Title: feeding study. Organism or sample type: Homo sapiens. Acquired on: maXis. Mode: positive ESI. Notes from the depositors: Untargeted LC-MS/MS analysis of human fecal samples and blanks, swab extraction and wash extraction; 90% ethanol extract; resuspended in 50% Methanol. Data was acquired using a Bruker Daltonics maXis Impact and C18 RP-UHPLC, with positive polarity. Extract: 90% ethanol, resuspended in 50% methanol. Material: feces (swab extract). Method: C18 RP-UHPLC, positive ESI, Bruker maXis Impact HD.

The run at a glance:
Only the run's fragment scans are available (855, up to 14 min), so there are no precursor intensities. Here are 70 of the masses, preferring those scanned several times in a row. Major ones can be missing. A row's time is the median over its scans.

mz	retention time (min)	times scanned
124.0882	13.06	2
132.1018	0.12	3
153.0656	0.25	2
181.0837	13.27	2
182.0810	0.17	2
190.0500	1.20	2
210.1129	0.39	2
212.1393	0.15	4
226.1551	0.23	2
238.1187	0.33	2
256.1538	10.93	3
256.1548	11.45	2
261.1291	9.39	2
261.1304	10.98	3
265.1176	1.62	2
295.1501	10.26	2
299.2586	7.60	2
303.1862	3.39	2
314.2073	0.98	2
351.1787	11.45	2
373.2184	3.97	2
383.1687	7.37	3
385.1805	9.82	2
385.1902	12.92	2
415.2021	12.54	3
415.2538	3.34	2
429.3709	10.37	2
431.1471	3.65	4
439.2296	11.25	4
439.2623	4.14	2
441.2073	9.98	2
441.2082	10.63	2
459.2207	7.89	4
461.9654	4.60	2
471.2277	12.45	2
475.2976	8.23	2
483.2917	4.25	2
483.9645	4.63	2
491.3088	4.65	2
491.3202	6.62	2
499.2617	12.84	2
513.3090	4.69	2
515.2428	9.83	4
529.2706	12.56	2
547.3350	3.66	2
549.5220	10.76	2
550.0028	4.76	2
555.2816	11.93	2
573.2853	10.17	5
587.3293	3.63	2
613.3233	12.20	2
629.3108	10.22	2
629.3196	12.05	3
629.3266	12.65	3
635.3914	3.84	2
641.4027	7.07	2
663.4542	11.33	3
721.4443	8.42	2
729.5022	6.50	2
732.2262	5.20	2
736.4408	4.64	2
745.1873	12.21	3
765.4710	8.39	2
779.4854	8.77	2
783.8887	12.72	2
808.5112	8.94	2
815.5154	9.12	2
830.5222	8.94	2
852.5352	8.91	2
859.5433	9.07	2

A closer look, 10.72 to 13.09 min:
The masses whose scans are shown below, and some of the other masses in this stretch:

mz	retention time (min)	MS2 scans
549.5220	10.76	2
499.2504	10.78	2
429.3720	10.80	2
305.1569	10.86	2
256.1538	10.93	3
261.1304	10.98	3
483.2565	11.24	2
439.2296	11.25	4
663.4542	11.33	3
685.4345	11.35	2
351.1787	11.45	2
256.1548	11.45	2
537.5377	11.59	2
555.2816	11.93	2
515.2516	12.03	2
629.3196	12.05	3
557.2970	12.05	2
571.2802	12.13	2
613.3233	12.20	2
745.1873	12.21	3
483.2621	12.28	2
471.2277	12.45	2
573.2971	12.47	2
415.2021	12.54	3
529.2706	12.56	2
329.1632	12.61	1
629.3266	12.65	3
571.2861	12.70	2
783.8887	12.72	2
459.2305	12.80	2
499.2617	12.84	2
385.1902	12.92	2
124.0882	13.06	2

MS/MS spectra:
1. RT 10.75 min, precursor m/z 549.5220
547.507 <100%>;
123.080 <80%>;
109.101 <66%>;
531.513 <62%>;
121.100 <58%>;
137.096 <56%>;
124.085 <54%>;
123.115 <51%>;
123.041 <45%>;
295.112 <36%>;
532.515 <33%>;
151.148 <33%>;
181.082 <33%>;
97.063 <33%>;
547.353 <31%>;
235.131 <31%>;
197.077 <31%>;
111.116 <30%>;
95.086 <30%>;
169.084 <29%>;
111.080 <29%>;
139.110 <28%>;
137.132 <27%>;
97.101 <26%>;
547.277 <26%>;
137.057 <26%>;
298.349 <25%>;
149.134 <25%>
Tentative formulas, best first: C36H69O3+, score 0.87. If C36H69O3+: fragments: 531.513 C36H67O2+, 151.148 C11H19+, 149.134 C11H17+, 139.110 C9H15O+, 137.132 C10H17+, 137.096 C9H13O+, 123.115 C9H15+, 123.080 C8H11O+, 121.100 C9H13+, 111.116 C8H15+, 111.080 C7H11O+, 109.101 C8H13+, 97.101 C7H13+, 97.063 C6H9O+, 95.086 C7H11+. Neutral losses: H2O to 531.513.

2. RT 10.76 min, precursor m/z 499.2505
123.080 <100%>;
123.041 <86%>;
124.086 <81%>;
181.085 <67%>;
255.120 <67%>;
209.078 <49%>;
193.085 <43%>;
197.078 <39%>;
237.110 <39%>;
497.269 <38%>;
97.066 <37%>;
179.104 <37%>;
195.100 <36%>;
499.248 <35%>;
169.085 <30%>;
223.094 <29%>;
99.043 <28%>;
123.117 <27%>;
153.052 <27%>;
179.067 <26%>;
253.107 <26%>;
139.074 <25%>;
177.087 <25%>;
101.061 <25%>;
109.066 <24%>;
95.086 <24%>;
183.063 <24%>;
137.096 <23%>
Tentative composition C23H40NaO10+. Estimated probability 0.56.
Peak formulas, by exact mass: 95.086 C7H11+ | 97.066 C6H9O+ | 99.043 C5H7O2+ | 101.061 C5H9O2+ | 109.066 C7H9O+ | 123.041 C5H8NaO2+ | 123.080 C8H11O+ | 123.117 C9H15+ | 137.096 C9H13O+ | 153.052 C6H10NaO3+ | 177.087 C9H14NaO2+ | 179.067 C8H12NaO3+ | 179.104 C9H16NaO2+ | 183.063 C7H12NaO4+ | 197.078 C8H14NaO4+ | 209.078 C9H14NaO4+ | 223.094 C10H16NaO4+ | 255.120 C11H20NaO5+ | 499.248 C23H40NaO10+ precursor

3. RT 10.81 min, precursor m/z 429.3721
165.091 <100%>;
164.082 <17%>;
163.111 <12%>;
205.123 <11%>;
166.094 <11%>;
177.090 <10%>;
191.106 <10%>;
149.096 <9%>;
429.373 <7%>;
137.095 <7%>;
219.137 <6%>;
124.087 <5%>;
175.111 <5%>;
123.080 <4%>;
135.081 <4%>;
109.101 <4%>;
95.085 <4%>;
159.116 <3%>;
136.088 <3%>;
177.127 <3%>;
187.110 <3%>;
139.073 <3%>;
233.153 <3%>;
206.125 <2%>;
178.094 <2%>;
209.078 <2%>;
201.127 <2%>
C29H49O2+; most likely C29H48O2 as [M+H]+. No structure assigned. Estimated probability 0.73. Class: Prenol lipids.
Peak formulas, by exact mass: 123.080 C8H11O+ | 135.081 C9H11O+ | 137.095 C9H13O+ | 149.096 C10H13O+ | 163.111 C11H15O+ | 165.091 C10H13O2+ | 175.111 C12H15O+ | 177.090 C11H13O2+ | 191.106 C12H15O2+ | 205.123 C13H17O2+ | 219.137 C14H19O2+ | 429.373 C29H49O2+ precursor

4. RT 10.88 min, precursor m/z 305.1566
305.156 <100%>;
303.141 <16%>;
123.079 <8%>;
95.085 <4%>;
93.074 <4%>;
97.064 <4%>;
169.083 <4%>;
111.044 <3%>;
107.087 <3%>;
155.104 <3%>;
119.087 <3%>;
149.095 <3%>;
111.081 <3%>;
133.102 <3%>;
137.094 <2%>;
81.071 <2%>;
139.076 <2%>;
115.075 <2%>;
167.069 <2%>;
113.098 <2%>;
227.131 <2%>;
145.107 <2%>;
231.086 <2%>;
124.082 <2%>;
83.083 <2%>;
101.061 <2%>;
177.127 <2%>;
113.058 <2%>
Tentative formulas, best first: C12H26NaO7+, score 0.10. Low-mass fragments fit 145.107 C5H13N4O+, 133.102 C10H13+, 107.087 C8H11+, 81.071 C6H9+.

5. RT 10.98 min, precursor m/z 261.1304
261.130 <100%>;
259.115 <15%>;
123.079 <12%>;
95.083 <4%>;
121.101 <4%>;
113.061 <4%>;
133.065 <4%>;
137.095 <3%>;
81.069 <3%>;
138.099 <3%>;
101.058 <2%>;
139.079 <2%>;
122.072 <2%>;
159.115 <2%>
Tentative formulas, best first: C10H22NaO6+, score 0.08.

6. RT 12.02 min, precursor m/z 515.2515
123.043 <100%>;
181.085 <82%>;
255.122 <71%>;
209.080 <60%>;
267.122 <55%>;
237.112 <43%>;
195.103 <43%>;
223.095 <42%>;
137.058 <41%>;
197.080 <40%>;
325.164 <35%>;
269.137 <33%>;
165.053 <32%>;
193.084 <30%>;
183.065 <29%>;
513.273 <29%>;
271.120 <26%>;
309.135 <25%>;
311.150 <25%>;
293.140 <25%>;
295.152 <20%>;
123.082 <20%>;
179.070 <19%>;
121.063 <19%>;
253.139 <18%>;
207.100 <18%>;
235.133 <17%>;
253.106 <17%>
Tentative formulas, best first: C25H39O11+, score 0.15. Low-mass fragments fit 123.082 C8H11O+.

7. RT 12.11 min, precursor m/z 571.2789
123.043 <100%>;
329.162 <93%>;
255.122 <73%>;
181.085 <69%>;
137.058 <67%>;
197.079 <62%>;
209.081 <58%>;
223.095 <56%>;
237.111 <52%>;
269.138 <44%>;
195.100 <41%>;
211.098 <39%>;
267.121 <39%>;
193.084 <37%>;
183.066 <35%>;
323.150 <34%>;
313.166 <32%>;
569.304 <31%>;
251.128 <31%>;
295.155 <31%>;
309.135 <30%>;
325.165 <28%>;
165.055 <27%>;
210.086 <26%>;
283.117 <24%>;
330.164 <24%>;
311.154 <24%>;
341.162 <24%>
Tentative formulas, best first: C28H43O12+, score 0.08.

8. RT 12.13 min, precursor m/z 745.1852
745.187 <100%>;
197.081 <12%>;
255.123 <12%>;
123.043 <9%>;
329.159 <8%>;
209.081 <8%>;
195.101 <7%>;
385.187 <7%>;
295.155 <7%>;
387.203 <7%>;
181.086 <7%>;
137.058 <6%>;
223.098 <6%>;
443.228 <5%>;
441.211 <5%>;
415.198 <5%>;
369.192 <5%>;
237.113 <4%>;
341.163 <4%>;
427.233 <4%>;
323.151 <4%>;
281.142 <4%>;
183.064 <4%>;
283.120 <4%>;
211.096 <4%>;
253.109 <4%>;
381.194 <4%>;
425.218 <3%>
Tentative formulas, best first: C31H37O21+, score 0.38.

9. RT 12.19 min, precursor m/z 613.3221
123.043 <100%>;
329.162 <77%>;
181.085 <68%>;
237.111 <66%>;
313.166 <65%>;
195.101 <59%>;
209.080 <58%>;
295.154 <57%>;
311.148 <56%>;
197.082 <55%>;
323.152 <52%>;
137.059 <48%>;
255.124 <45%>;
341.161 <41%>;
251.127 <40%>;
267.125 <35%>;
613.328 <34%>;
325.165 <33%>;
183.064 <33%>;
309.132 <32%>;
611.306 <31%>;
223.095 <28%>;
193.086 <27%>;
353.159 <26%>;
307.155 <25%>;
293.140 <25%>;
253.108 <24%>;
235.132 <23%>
Tentative formulas, best first: C31H49O12+, score 0.31.

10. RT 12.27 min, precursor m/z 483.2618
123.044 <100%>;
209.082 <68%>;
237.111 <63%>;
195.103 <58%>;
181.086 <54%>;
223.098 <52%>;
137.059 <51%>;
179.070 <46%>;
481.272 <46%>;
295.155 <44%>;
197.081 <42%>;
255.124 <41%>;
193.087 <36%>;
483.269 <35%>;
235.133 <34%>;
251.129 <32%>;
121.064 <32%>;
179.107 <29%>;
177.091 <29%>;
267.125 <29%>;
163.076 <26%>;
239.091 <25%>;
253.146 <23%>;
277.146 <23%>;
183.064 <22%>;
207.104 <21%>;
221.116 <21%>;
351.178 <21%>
Tentative formulas, best first: C25H39O9+, score 0.13.

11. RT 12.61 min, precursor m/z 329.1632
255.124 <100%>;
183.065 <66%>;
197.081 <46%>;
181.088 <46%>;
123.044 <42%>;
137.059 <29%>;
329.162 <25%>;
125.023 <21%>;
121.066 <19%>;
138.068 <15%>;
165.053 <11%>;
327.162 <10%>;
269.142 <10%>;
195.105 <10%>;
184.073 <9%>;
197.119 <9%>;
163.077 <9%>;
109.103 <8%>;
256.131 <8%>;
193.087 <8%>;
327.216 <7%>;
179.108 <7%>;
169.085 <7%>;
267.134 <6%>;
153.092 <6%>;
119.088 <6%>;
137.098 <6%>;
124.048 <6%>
Tentative formulas, best first: C15H26N2O4P+, score 0.17. Low-mass fragments fit 109.103 C8H13+.

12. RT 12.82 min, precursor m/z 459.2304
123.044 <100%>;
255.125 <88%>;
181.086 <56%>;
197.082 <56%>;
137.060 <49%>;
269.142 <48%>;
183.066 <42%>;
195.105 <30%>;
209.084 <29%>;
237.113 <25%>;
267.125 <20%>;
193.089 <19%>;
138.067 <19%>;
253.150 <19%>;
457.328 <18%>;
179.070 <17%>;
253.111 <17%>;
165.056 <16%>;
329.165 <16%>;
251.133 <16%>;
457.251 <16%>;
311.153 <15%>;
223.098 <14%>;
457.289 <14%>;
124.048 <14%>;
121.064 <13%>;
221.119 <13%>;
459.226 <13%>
Tentative formulas, best first: C25H35N2O4S+, score 0.10.

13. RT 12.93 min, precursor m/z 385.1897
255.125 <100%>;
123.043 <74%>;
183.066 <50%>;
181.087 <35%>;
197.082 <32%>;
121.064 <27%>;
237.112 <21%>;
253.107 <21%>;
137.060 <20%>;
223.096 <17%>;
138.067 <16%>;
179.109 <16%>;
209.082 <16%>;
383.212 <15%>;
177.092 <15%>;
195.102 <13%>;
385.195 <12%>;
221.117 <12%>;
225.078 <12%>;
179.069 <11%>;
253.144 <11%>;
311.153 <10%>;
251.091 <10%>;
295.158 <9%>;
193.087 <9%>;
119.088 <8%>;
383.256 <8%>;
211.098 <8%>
Probably not a sample metabolite as such: calcium adduct ion, CaC17H33N2O3S+. Estimated probability 0.59.

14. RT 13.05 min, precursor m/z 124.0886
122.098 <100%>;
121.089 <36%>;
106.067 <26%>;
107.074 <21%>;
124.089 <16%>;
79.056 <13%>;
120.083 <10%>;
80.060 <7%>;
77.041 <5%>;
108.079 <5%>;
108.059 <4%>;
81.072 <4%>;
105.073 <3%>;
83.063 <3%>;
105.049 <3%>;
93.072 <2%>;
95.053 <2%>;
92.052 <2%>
Low-mass fragments fit 79.056 C6H7+.

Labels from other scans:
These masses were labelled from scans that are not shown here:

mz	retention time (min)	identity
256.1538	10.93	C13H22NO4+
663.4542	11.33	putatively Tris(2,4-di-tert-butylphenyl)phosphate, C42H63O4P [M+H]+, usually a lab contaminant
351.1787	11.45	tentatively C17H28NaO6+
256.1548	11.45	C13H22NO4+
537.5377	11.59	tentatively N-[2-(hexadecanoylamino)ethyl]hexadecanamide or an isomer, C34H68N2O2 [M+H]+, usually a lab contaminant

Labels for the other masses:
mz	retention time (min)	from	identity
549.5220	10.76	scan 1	no label
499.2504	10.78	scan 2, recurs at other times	tentatively C23H40NaO10+ (perhaps background, or a peak's tail)
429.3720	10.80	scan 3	probably C29H48O2 [M+H]+
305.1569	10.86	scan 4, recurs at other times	no label (perhaps background, or a peak's tail)
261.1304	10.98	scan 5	no label
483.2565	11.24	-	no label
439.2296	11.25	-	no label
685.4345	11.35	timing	probably [M+Na]+ of the molecule that gives 663.4542 (putatively Tris(2,4-di-tert-butylphenyl)phosphate), usually a lab contaminant
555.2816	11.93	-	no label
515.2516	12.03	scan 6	no label
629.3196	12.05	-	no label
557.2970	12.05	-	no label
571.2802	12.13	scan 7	no label
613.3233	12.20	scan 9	no label
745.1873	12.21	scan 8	no label
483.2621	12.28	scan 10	no label
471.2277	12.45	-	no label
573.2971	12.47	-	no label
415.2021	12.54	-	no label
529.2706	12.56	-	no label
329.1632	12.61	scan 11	no label
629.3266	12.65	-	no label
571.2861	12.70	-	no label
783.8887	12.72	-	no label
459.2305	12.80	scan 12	no label
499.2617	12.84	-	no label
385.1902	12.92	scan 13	probably a calcium adduct ion
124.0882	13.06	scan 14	no label

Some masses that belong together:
- At 11.33 min, 2 masses probably come from one molecule, putatively Tris(2,4-di-tert-butylphenyl)phosphate (C42H63O4P), usually a lab contaminant: 663.4542 [M+H]+ and 685.4345 [M+Na]+.